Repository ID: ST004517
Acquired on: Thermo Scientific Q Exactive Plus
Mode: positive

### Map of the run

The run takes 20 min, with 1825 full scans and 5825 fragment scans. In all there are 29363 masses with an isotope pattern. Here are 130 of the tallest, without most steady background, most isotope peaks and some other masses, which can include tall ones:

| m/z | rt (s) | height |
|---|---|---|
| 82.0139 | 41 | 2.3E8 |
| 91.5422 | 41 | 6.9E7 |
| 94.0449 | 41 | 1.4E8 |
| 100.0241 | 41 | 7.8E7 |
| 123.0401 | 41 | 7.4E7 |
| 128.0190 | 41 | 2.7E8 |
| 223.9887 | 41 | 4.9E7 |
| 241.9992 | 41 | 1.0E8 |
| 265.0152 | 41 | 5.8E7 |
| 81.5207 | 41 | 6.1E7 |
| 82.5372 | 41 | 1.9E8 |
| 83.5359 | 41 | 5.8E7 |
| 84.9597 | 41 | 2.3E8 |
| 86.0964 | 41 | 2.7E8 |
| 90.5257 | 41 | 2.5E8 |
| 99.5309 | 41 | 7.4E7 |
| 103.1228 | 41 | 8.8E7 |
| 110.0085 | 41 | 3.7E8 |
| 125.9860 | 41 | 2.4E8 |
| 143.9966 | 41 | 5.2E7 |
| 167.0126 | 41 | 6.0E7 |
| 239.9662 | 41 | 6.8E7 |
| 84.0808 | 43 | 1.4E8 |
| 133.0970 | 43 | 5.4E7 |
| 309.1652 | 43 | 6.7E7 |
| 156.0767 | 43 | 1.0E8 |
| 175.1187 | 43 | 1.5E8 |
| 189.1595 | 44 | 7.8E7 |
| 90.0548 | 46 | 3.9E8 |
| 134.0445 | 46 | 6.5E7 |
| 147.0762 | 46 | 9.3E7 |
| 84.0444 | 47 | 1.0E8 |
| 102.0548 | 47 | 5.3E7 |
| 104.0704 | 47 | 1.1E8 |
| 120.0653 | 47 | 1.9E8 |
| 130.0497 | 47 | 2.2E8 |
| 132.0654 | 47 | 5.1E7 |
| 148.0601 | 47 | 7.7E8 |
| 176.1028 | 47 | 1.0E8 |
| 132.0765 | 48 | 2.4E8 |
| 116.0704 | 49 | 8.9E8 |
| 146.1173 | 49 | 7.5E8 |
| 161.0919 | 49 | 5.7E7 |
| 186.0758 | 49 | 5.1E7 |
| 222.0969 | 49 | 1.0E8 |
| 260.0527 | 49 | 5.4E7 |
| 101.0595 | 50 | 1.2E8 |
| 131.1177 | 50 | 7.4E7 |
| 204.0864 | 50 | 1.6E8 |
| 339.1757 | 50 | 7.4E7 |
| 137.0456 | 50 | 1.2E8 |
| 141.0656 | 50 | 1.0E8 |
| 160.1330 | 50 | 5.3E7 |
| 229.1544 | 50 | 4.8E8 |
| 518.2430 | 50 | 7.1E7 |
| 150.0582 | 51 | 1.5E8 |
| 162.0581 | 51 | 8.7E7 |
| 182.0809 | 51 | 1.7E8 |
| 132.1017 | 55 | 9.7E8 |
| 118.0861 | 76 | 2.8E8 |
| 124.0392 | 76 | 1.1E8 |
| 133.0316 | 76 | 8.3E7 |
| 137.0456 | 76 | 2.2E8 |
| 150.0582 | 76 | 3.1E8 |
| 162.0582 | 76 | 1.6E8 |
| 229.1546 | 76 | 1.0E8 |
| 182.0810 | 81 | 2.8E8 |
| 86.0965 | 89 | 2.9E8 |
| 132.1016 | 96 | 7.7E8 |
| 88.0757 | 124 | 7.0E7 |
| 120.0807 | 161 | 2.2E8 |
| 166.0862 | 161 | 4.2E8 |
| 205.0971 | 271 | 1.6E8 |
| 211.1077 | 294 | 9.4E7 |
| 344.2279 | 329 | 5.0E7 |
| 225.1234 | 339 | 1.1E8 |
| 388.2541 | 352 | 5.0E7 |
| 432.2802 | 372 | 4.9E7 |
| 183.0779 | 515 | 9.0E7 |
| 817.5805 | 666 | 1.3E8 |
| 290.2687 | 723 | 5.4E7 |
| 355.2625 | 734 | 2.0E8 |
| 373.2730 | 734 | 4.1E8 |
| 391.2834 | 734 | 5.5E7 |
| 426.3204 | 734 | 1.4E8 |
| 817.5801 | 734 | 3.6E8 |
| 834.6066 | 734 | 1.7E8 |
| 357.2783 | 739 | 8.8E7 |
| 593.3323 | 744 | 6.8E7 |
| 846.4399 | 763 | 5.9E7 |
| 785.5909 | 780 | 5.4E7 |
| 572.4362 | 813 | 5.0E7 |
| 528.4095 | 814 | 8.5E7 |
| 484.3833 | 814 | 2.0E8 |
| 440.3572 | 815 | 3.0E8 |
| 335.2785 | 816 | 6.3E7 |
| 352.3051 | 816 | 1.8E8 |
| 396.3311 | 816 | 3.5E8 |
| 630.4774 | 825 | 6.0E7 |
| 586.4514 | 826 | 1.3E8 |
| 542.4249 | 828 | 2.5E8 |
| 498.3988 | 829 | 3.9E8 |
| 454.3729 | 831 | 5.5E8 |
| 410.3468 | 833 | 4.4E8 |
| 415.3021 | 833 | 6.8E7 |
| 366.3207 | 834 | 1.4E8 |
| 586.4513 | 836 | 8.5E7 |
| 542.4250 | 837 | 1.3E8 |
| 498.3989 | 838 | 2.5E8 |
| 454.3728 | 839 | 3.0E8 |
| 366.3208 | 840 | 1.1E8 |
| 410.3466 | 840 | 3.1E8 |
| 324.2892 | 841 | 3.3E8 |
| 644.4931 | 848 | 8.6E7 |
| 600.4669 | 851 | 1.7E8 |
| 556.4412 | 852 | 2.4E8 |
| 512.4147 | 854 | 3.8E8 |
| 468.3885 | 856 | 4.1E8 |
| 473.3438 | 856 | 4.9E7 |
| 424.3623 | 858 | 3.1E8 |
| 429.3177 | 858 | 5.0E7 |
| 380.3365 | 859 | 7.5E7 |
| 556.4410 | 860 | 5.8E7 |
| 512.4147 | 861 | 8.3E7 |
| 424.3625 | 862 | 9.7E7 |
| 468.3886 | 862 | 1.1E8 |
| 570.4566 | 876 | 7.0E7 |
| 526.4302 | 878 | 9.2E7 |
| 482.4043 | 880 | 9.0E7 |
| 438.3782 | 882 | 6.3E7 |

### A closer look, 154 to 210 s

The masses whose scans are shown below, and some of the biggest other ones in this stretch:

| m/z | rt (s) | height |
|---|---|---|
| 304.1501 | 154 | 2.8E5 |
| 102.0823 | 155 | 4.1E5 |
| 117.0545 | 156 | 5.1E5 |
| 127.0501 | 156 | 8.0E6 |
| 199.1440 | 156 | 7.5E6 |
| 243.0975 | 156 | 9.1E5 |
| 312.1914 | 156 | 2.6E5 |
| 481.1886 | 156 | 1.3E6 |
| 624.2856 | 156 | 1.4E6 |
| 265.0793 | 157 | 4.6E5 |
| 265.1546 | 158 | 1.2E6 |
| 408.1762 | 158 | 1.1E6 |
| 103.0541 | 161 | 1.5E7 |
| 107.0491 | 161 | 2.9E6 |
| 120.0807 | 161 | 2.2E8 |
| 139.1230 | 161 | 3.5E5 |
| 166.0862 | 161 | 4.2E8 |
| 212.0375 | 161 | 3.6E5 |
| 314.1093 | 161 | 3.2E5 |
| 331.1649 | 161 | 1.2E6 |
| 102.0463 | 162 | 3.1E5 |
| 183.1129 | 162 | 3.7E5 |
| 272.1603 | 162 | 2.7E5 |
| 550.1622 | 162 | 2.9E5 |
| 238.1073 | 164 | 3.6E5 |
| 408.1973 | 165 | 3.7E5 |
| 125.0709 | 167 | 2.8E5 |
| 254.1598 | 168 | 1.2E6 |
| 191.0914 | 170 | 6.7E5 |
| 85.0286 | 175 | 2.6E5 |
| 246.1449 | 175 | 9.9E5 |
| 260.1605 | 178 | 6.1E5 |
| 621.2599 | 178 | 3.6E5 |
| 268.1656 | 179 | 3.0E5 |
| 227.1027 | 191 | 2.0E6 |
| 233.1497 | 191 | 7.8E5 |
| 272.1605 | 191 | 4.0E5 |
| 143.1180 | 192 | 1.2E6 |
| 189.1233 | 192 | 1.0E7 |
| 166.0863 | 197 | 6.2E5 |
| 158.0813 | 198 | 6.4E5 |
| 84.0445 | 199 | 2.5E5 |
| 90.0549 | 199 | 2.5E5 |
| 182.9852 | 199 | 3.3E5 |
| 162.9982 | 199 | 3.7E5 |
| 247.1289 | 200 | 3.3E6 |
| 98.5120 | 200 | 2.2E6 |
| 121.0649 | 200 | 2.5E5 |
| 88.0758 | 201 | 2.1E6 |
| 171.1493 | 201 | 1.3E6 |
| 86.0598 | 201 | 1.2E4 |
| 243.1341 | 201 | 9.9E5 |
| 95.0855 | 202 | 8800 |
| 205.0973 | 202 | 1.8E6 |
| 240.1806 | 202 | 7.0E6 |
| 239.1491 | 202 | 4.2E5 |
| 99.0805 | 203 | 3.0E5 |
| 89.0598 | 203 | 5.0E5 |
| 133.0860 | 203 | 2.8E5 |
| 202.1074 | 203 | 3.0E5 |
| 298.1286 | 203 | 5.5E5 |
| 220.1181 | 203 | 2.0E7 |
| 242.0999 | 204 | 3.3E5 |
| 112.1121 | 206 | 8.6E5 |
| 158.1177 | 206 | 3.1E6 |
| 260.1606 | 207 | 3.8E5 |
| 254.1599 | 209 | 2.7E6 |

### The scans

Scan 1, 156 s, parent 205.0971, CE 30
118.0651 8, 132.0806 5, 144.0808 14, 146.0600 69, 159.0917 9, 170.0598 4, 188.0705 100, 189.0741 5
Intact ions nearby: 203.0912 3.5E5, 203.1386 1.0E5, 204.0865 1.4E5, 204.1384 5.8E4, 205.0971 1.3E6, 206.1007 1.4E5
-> Neutral formula C11H12N2O2 ([M+H]+); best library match Tryptophan, SMILES NC(Cc1c[nH]c2ccccc12)C(=O)O. The spectrum does not separate it from O=C(O)CNCc1c[nH]c2ccccc12.
Peak assignments:
- m/z 118.0651 C8H8N+ (loss of C3H5NO2)
- m/z 132.0806 C9H10N+ (loss of C2H3NO2)
- m/z 144.0808 C10H10N+ (loss of CH3NO2)
- m/z 146.0600 C9H8NO+ (loss of C2H5NO)
- m/z 159.0917 C10H11N2+ (loss of CH2O2)
- m/z 170.0598 C11H8NO+ (loss of H2O + NH3)
- m/z 188.0705 C11H10NO2+ (loss of NH3)

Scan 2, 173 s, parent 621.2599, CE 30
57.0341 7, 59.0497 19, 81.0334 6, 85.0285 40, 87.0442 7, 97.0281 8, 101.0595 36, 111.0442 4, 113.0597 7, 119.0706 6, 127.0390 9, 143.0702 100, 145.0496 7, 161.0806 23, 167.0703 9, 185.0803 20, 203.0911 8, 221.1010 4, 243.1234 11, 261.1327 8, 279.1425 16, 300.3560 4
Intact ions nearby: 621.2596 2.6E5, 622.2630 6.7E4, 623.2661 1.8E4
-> Ion C24H45O18+, likely [M+H]+ of C24H44O18; structure open. (p = 0.77).
Peak assignments:
- m/z 57.0341 C3H5O+
- m/z 59.0497 C3H7O+
- m/z 81.0334 C5H5O+
- m/z 85.0285 C4H5O2+
- m/z 87.0442 C4H7O2+
- m/z 97.0281 C5H5O2+
- m/z 101.0595 C5H9O2+
- m/z 111.0442 C6H7O2+
- m/z 113.0597 C6H9O2+
- m/z 119.0706 C5H11O3+
- m/z 127.0390 C6H7O3+
- m/z 143.0702 C7H11O3+
- m/z 145.0496 C6H9O4+
- m/z 161.0806 C7H13O4+
- m/z 167.0703 C9H11O3+
- m/z 185.0803 C9H13O4+
- m/z 203.0911 C9H15O5+
- m/z 221.1010 C9H17O6+
- m/z 243.1234 C12H19O5+
- m/z 261.1327 C12H21O6+
- m/z 279.1425 C12H23O7+

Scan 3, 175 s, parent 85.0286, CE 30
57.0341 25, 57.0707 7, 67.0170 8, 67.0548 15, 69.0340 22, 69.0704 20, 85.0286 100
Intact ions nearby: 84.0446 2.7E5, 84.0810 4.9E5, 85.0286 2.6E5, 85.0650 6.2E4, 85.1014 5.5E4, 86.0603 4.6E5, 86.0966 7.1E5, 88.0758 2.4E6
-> Best ion formula, uncertain: C4H5O2+. May be an in-source fragment.

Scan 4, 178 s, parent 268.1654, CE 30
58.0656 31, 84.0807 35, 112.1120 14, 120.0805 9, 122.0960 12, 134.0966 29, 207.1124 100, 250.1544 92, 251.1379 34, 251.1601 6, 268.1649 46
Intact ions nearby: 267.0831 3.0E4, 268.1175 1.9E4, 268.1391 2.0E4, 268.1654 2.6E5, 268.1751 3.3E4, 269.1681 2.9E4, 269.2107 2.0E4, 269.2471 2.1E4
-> Composition C13H22N3O3+; not identified further. (p = 0.91).
Peak assignments:
- m/z 58.0656 C3H8N+
- m/z 84.0807 C5H10N+ (loss of C8H12N2O3)
- m/z 112.1120 C7H14N+ (loss of C6H8N2O3)
- m/z 120.0805 C8H10N+ (loss of C5H12N2O3)
- m/z 122.0960 C8H12N+ (loss of C5H10N2O3)
- m/z 134.0966 C9H12N+ (loss of C4H10N2O3)
- m/z 207.1124 C11H15N2O2+ (loss of C2H7NO)
- m/z 250.1544 C13H20N3O2+ (loss of H2O)
- m/z 251.1379 C13H19N2O3+ (loss of NH3)
- m/z 268.1649 C13H22N3O3+ precursor

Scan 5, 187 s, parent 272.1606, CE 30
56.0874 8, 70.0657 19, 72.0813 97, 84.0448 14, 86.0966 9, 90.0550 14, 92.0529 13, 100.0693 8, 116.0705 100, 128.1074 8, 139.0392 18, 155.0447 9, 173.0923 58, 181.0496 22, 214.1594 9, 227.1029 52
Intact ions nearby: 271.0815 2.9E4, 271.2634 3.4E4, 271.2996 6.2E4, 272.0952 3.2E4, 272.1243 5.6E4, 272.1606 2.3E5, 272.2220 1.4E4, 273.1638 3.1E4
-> Ion C12H22N3O4+, likely [M+H]+ of C12H21N3O4; structure open. (p = 0.94).
Peak assignments:
- m/z 70.0657 C4H8N+
- m/z 72.0813 C4H10N+
- m/z 84.0448 C4H6NO+ (loss of C8H16N2O3)
- m/z 86.0966 C5H12N+ (loss of C7H10N2O4)
- m/z 90.0550 C3H8NO2+ (loss of C9H14N2O2)
- m/z 116.0705 C5H10NO2+ (loss of C7H12N2O2)
- m/z 128.1074 C7H14NO+ (loss of C5H8N2O3)
- m/z 139.0392 C7H7O3+ (loss of C5H15N3O)
- m/z 155.0447 C6H7N2O3+ (loss of C6H15NO)
- m/z 173.0923 C7H13N2O3+ (loss of C5H9NO)
- m/z 227.1029 C10H15N2O4+ (loss of C2H7N)

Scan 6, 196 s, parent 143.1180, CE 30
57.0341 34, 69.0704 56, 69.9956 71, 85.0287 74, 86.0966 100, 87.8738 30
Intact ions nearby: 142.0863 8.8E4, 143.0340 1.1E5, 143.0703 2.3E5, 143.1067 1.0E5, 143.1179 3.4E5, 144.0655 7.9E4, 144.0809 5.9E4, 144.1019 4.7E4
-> Best ion formula, uncertain: C7H15N2O+. (p = 0.84) The spectrum may be mixed.
Structure candidates for C7H14N2O [M+H]+, most likely first:
- N-methyl-N-[(E)-3-methylbutylideneamino]formamide, CC(C)CC=NN(C)C=O, p=9%
- 3-amino-4-propylpyrrolidin-2-one, CCCC1CNC(=O)C1N, p=4%
- something else, p=87%
Peak assignments:
- m/z 57.0341 C3H5O+ (loss of C4H10N2)
- m/z 69.0704 C5H9+ (loss of C2H6N2O)
- m/z 86.0966 C5H12N+ (loss of C2H3NO)

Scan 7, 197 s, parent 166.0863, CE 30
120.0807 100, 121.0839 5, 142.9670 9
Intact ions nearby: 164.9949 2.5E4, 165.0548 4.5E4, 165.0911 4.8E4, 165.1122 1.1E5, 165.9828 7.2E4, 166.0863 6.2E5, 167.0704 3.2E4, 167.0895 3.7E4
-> Composition C9H12NO2+; not identified further. (p = 1.00). Class: Carboxylic acids and derivatives.
Peak assignments:
- m/z 120.0807 C8H10N+ (loss of CH2O2)

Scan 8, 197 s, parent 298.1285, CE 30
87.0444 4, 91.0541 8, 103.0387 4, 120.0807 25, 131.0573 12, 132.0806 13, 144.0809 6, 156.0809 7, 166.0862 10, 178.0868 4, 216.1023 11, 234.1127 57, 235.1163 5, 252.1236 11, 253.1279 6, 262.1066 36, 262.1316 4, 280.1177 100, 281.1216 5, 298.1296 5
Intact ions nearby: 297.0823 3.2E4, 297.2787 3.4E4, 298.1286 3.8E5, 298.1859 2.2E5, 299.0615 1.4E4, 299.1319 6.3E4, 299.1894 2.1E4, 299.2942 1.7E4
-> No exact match. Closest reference: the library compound, O=CC(NC(Cc1ccccc1)C(=O)O)C(O)C(O)C(O)CO ([M+H]+ 328.1391), shifted by -30.0106 (-CH2O). That gives C14H19NO6 ([M+H]+). Treat the relationship as a lead only.
Peak assignments:
- m/z 87.0444 C4H7O2+
- m/z 91.0541 C7H7+
- m/z 120.0807 C8H10N+ (loss of C6H10O6)
- m/z 132.0806 C9H10N+ (loss of C5H10O6)
- m/z 144.0809 C10H10N+ (loss of C4H10O6)
- m/z 156.0809 C11H10N+
- m/z 166.0862 C9H12NO2+ (loss of C5H8O4)
- m/z 178.0868 C10H12NO2+ (loss of C4H8O4)
- m/z 216.1023 C13H14NO2+
- m/z 234.1127 C13H16NO3+ (loss of CH2O2 + H2O)
- m/z 252.1236 C13H18NO4+ (loss of CH2O2)
- m/z 262.1066 C14H16NO4+ (loss of 2 H2O)
- m/z 280.1177 C14H18NO5+ (loss of H2O)
- m/z 298.1296 C14H20NO6+ precursor

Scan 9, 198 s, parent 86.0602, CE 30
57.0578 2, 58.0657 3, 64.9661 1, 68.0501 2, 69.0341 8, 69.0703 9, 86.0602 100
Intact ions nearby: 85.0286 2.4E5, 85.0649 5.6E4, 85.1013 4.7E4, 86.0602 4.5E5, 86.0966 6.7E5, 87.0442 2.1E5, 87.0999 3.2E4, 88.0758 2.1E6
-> Ion C4H8NO+, likely [M+H]+ of C4H7NO; structure open. (p = 0.94) The spectrum may be mixed.
Structure candidates, most likely first:
- 2-Pyrrolidinone, OC1=NCCC1 as [M+H]+, p=12%
- gamma-Aminobutyric acid, NCCCC(=O)O as [M+H-H2O]+, p=4%
- something else, p=84%
Peak assignments:
- m/z 58.0657 C3H8N+ (loss of CO)
- m/z 68.0501 C4H6N+ (loss of H2O)
- m/z 69.0341 C4H5O+ (loss of NH3)
- m/z 86.0602 C4H8NO+ precursor

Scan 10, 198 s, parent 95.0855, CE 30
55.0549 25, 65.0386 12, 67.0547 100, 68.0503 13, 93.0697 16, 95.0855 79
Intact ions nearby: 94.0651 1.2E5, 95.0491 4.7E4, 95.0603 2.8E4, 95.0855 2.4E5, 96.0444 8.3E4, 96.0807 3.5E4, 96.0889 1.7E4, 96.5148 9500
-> Composition C7H11+; not identified further. May be an in-source fragment. (p = 0.99).
Peak assignments:
- m/z 55.0549 C4H7+ (loss of C3H4)
- m/z 65.0386 C5H5+ (loss of C2H6)
- m/z 67.0547 C5H7+ (loss of C2H4)
- m/z 95.0855 C7H11+ precursor

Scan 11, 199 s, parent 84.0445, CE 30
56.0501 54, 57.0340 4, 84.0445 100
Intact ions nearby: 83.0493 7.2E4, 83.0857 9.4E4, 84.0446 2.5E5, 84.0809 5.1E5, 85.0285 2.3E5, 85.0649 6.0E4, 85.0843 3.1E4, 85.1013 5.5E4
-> Best ion formula, uncertain: C4H6NO+. A better scan would help confirm this. (p = 0.88) The spectrum may be mixed.
Peak assignments:
- m/z 56.0501 C3H6N+ (loss of CO)
- m/z 57.0340 C3H5O+ (loss of HCN)
- m/z 84.0445 C4H6NO+ precursor

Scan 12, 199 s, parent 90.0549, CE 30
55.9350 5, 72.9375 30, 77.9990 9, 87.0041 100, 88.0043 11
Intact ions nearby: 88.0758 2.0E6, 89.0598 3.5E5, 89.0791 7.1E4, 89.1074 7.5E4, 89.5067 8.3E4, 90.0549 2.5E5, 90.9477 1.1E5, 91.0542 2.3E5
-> Composition C3H8NO2+; not identified further. Some main peaks are unassigned, so the spectrum may be mixed.

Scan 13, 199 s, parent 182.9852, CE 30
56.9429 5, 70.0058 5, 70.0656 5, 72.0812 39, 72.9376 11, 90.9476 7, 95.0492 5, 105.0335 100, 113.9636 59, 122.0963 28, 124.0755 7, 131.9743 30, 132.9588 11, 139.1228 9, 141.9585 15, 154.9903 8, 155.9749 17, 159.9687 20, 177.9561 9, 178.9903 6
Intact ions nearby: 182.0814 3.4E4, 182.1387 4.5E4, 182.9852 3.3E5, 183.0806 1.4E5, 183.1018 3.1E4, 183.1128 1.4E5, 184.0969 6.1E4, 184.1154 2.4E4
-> Likely inorganic or metal-containing ion. (p = 0.80) The spectrum may be mixed.

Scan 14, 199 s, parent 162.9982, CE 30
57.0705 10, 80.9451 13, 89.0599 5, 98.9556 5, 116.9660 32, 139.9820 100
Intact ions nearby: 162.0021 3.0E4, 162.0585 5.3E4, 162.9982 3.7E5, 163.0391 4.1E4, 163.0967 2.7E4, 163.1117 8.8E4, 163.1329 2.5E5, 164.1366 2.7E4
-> Likely inorganic or metal-containing ion. (p = 0.80) The spectrum may be mixed.

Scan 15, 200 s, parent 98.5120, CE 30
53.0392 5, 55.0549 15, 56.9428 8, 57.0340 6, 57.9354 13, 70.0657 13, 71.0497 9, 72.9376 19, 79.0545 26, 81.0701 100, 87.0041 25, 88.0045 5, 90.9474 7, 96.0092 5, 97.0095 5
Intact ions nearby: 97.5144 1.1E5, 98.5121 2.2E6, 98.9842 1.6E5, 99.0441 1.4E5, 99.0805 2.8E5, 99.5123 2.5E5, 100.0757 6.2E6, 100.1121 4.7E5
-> No formula scored well. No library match.

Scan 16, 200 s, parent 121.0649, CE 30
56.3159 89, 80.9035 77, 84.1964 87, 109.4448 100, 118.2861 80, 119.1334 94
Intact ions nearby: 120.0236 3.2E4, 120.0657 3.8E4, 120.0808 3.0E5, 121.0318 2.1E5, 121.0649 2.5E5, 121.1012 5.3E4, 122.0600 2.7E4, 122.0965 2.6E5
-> Best ion formula, uncertain: C8H9O+. May be an in-source fragment. Some main peaks are unassigned, so the spectrum may be mixed. The spectrum may be mixed.

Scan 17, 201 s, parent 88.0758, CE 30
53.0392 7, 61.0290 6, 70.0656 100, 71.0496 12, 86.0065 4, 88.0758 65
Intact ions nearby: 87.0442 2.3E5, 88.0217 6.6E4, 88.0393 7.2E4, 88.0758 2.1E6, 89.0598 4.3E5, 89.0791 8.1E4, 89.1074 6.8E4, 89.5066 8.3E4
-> Ion C4H10NO+, likely [M+H]+ of C4H9NO; structure open. (p = 0.94).
Structure candidates for C4H9NO [M+H]+, most likely first:
- 3-iminobutan-2-ol, CC(=N)C(C)O, p=13%
- 4-iminobutan-2-ol, CC(O)CC=N, p=8%
- 4-iminobutan-1-ol, N=CCCCO, p=5%
- something else, p=74%
Peak assignments:
- m/z 53.0392 C4H5+ (loss of H2O + NH3)
- m/z 70.0656 C4H8N+ (loss of H2O)
- m/z 71.0496 C4H7O+ (loss of NH3)
- m/z 88.0758 C4H10NO+ precursor

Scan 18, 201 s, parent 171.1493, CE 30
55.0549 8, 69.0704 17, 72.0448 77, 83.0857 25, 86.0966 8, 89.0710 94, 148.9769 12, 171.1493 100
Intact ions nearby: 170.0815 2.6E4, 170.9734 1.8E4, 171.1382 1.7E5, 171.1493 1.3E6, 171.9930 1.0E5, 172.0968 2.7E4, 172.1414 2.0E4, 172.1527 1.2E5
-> Ion C9H19N2O+, likely [M+H]+ of C9H18N2O; structure open. (p = 0.89).
Structure candidates for C9H18N2O [M+H]+, most likely first:
- 3-Cyclohexyl-1,1-dimethylurea, CN(C)C(=O)NC1CCCCC1, p=28%
- something else, p=72%
Peak assignments:
- m/z 55.0549 C4H7+ (loss of C5H12N2O)
- m/z 69.0704 C5H9+ (loss of C4H10N2O)
- m/z 72.0448 C3H6NO+ (loss of C6H13N)
- m/z 83.0857 C6H11+ (loss of C3H8N2O)
- m/z 86.0966 C5H12N+ (loss of C4H7NO)
- m/z 89.0710 C3H9N2O+ (loss of C6H10)
- m/z 171.1493 C9H19N2O+ precursor

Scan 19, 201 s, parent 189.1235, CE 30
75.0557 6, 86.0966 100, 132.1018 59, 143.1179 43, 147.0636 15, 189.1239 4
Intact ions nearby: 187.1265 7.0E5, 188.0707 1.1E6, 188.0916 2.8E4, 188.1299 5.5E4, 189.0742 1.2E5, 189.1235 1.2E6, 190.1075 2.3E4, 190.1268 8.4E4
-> Ion C8H17N2O3+, likely [M+H]+ of C8H16N2O3; structure open. (p = 0.96). Class: Carboxylic acids and derivatives.
Structure candidates for C8H16N2O3 [M+H]+, most likely first:
- Gly-Ile, CCC(C)C(NC(=O)CN)C(=O)O, p=15%
- Gly-Leu, CC(C)CC(NC(=O)CN)C(=O)O, p=12%
- something else, p=73%
Peak assignments:
- m/z 75.0557 C2H7N2O+ (loss of C6H10O2)
- m/z 86.0966 C5H12N+ (loss of C3H5NO3)
- m/z 132.1018 C6H14NO2+ (loss of C2H3NO)
- m/z 143.1179 C7H15N2O+ (loss of CH2O2)
- m/z 189.1239 C8H17N2O3+ precursor

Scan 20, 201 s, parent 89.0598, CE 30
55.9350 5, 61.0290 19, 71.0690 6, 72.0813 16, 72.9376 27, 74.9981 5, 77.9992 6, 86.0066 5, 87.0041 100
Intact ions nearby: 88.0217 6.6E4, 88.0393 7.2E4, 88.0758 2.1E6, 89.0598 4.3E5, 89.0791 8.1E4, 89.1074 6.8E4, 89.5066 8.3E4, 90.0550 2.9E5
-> Composition C4H9O2+; not identified further. A better scan would help confirm this. Some main peaks are unassigned, so the spectrum may be mixed.

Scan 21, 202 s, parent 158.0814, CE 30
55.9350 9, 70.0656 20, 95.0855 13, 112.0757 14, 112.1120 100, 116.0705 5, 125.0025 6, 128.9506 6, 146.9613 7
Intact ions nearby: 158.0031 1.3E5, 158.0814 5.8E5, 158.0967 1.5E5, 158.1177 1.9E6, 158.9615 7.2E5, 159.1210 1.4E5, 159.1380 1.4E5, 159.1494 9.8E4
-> Ion C7H12NO3+, likely [M+H]+ of C7H11NO3; structure open. Some main peaks are unassigned, so the spectrum may be mixed. The spectrum may be mixed.

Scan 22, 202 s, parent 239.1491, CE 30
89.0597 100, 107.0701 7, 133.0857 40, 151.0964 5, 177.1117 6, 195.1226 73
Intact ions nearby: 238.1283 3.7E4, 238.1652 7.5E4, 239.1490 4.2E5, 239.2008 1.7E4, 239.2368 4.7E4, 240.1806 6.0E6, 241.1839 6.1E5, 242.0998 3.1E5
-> [M+H]+ of C10H22O6, probably pentaethylene glycol, OCCOCCOCCOCCOCCO. (p = 0.88). Class: Organooxygen compounds.
Structure candidates for C10H22O6 [M+H]+, most likely first:
- pentaethylene glycol, OCCOCCOCCOCCOCCO, p=88%
- something else, p=12%
Peak assignments:
- m/z 89.0597 C4H9O2+ (loss of C6H14O4)
- m/z 107.0701 C4H11O3+ (loss of C6H12O3)
- m/z 151.0964 C6H15O4+ (loss of C4H8O2)
- m/z 177.1117 C8H17O4+ (loss of C2H6O2)
- m/z 195.1226 C8H19O5+ (loss of C2H4O)

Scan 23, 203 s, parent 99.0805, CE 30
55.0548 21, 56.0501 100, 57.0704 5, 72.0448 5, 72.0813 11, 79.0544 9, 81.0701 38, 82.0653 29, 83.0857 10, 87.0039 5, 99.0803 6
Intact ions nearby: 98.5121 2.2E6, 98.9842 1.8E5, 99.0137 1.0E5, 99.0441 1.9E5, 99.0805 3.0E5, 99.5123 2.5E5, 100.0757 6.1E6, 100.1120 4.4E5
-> Ion C6H11O+, likely [M+H]+ of C6H10O; structure open. Some main peaks are unassigned, so the spectrum may be mixed. The spectrum may be mixed.

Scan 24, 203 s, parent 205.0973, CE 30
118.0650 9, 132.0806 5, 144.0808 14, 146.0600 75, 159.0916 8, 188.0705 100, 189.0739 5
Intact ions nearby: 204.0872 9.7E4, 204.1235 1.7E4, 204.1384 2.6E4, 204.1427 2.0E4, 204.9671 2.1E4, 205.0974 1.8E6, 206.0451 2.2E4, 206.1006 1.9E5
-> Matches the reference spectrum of Tryptophan. Formula C11H12N2O2, ion [M+H]+, structure NC(Cc1c[nH]c2ccccc12)C(=O)O. Could also be O=C(O)CNCc1c[nH]c2ccccc12.
Peak assignments:
- m/z 118.0650 C8H8N+ (loss of C3H5NO2)
- m/z 132.0806 C9H10N+ (loss of C2H3NO2)
- m/z 144.0808 C10H10N+ (loss of CH3NO2)
- m/z 146.0600 C9H8NO+ (loss of C2H5NO)
- m/z 159.0916 C10H11N2+ (loss of CH2O2)
- m/z 188.0705 C11H10NO2+ (loss of NH3)

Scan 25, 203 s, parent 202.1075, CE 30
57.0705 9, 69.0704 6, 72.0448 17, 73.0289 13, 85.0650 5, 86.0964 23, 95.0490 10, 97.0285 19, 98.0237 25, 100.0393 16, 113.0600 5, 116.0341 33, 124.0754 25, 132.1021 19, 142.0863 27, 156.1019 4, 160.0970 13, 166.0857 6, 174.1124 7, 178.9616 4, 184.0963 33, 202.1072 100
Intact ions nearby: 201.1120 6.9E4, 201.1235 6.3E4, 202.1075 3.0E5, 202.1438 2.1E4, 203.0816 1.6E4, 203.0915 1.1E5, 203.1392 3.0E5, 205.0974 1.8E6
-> pantothenic acid, C9H17NO5, [M+H-H2O]+, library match (level 2). SMILES CC(C)(CO)C(O)C(=O)NCCC(=O)O. Belongs to Organic oxygen compounds > Organooxygen compounds.
Peak assignments:
- m/z 57.0705 C4H9+ (loss of C5H7NO4)
- m/z 69.0704 C5H9+ (loss of C4H7NO4)
- m/z 72.0448 C3H6NO+ (loss of C6H10O3)
- m/z 73.0289 C3H5O2+ (loss of C6H11NO2)
- m/z 85.0650 C5H9O+ (loss of C4H7NO3)
- m/z 86.0964 C5H12N+ (loss of C4H4O4)
- m/z 95.0490 C6H7O+ (loss of C3H9NO3)
- m/z 98.0237 C4H4NO2+ (loss of C5H12O2)
- m/z 100.0393 C4H6NO2+ (loss of C5H10O2)
- m/z 113.0600 C6H9O2+ (loss of C3H7NO2)
- m/z 116.0341 C4H6NO3+ (loss of C5H10O)
- m/z 124.0754 C7H10NO+ (loss of C2H6O3)
- m/z 132.1021 C6H14NO2+ (loss of C3H2O2)
- m/z 142.0863 C7H12NO2+ (loss of C2H4O2)
- m/z 156.1019 C8H14NO2+ (loss of CH2O2)
- m/z 160.0970 C7H14NO3+ (loss of C2H2O)
- m/z 166.0857 C9H12NO2+ (loss of 2 H2O)
- m/z 174.1124 C8H16NO3+ (loss of CO)
- m/z 184.0963 C9H14NO3+ (loss of H2O)
- m/z 202.1072 C9H16NO4+ precursor

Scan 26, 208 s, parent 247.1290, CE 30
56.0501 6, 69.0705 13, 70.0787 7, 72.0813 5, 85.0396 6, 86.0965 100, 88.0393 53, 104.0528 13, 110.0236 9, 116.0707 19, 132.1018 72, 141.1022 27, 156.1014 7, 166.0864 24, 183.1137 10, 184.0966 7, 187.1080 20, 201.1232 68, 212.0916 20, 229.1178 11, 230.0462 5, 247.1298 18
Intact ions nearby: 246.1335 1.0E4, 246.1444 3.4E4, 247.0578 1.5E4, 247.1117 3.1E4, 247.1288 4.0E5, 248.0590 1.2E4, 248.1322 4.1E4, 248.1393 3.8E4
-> Putatively aspartylleucine (C10H18N2O5, [M+H]+): CC(C)CC(NC(=O)C(N)CC(=O)O)C(=O)O A positional isomer or stereoisomer could give the same spectrum.
Peak assignments:
- m/z 56.0501 C3H6N+ (loss of C7H13NO5)
- m/z 69.0705 C5H9+ (loss of C5H10N2O5)
- m/z 72.0813 C4H10N+ (loss of C6H9NO5)
- m/z 85.0396 C3H5N2O+ (loss of C7H14O4)
- m/z 86.0965 C5H12N+ (loss of C5H7NO5)
- m/z 88.0393 C3H6NO2+ (loss of C7H13NO3)
- m/z 110.0236 C5H4NO2+
- m/z 116.0707 C5H10NO2+ (loss of C5H9NO3)
- m/z 132.1018 C6H14NO2+ (loss of C4H5NO3)
- m/z 141.1022 C7H13N2O+ (loss of C3H6O4)
- m/z 156.1014 C8H14NO2+ (loss of C2H5NO3)
- m/z 166.0864 C9H12NO2+
- m/z 183.1137 C9H15N2O2+ (loss of CH2O2 + H2O)
- m/z 184.0966 C9H14NO3+ (loss of CH5NO2)
- m/z 187.1080 C8H15N2O3+ (loss of C2H4O2)
- m/z 201.1232 C9H17N2O3+ (loss of CH2O2)
- m/z 212.0916 C10H14NO4+ (loss of H2O + NH3)
- m/z 229.1178 C10H17N2O4+ (loss of H2O)
- m/z 247.1298 C10H19N2O5+ precursor

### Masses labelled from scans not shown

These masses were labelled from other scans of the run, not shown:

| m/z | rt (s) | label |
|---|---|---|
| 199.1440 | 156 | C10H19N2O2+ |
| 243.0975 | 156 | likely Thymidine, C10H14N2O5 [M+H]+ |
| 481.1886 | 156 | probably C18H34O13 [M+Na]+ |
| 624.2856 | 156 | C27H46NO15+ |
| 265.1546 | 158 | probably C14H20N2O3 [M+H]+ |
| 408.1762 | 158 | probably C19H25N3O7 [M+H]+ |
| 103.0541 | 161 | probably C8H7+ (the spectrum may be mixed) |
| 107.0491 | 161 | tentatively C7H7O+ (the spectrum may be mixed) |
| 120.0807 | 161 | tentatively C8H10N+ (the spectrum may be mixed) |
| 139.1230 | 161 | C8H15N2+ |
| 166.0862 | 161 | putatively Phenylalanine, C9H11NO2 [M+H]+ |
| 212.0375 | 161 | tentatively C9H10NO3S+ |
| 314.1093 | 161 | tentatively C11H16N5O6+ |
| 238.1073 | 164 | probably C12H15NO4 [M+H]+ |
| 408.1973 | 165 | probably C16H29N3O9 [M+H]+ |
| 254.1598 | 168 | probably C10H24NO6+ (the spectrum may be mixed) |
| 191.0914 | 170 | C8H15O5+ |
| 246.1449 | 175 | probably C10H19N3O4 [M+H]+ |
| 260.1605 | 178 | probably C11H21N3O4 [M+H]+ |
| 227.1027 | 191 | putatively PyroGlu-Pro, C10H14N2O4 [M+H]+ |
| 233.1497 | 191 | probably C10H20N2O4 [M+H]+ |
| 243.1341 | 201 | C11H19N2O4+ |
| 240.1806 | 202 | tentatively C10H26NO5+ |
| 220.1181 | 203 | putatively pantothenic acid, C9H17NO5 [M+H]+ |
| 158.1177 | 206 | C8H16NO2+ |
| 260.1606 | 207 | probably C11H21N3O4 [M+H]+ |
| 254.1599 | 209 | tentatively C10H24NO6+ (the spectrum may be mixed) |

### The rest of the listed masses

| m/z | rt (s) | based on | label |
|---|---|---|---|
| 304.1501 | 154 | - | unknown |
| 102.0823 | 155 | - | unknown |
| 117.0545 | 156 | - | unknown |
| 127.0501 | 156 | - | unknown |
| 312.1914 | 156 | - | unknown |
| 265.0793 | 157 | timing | probably [M+Na]+ of the molecule that gives 243.0975 (likely Thymidine) |
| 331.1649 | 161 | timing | probably [2M+H]+ of the molecule that gives 166.0862 (putatively Phenylalanine) |
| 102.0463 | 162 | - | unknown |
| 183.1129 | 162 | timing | probably [M+NH4]+ of the molecule that gives 166.0862 (putatively Phenylalanine) |
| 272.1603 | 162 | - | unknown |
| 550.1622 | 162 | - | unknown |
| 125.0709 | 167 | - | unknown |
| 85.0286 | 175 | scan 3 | tentatively C4H5O2+ |
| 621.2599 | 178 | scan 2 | probably C24H44O18 [M+H]+ |
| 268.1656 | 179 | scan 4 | C13H22N3O3+ |
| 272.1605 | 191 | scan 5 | probably C12H21N3O4 [M+H]+ |
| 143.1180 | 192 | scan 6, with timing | C7H15N2O+, probably an in-source fragment of the molecule that gives 189.1233 (C8H16N2O3) |
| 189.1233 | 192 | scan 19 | probably C8H16N2O3 [M+H]+ |
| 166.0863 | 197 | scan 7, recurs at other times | C9H12NO2+ (perhaps background, or a peak's tail) |
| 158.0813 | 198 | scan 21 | probably C7H11NO3 [M+H]+ (the spectrum may be mixed) |
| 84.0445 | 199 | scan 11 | tentatively C4H6NO+ (the spectrum may be mixed) |
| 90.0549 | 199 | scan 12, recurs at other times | probably C3H8NO2+ (the spectrum may be mixed) (perhaps background, or a peak's tail) |
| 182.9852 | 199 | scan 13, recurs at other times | probably an inorganic or metal-containing ion (perhaps background, or a peak's tail) |
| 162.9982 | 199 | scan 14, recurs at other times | probably an inorganic or metal-containing ion (perhaps background, or a peak's tail) |
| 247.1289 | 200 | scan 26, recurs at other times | putatively aspartylleucine or an isomer, C10H18N2O5 [M+H]+ (perhaps background, or a peak's tail) |
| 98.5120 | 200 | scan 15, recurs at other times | unknown (perhaps background, or a peak's tail) |
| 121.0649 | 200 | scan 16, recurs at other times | tentatively C8H9O+ (the spectrum may be mixed) (perhaps background, or a peak's tail) |
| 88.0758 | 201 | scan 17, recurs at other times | probably C4H9NO [M+H]+ (perhaps background, or a peak's tail) |
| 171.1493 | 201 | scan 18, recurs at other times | probably C9H18N2O [M+H]+ (perhaps background, or a peak's tail) |
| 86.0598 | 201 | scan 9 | probably C4H7NO [M+H]+ (the spectrum may be mixed) |
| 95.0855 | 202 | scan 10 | C7H11+ |
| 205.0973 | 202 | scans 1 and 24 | putatively Tryptophan or an isomer, C11H12N2O2 [M+H]+ |
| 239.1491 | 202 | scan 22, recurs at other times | likely pentaethylene glycol, C10H22O6 [M+H]+, usually a lab contaminant (perhaps background, or a peak's tail) |
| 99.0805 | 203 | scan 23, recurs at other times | probably C6H10O [M+H]+ (the spectrum may be mixed) (perhaps background, or a peak's tail) |
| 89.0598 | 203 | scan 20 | probably C4H9O2+ (the spectrum may be mixed) |
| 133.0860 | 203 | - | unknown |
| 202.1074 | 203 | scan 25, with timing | probably [M+H-H2O]+ of the molecule that gives 220.1181 (putatively pantothenic acid) |
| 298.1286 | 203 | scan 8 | probably C14H19NO6 [M+H]+ |
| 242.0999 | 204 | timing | probably [M+Na]+ of the molecule that gives 220.1181 (putatively pantothenic acid) |
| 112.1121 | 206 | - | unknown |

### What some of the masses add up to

- At 156 s, 2 masses probably come from one molecule, likely Thymidine (C10H14N2O5): 243.0975 [M+H]+ and 265.0793 [M+Na]+.
- At 161 s, 3 masses probably come from one molecule, putatively Phenylalanine (C9H11NO2): 166.0862 [M+H]+, 183.1129 [M+NH4]+ and 331.1649 [2M+H]+.
- At 192 s, 2 masses probably come from one molecule, C8H16N2O3: 189.1233 [M+H]+ and 143.1180 fragment.
- At 203 s, 3 masses probably come from one molecule, putatively pantothenic acid (C9H17NO5): 220.1181 [M+H]+, 242.0999 [M+Na]+ and 202.1074 [M+H-H2O]+.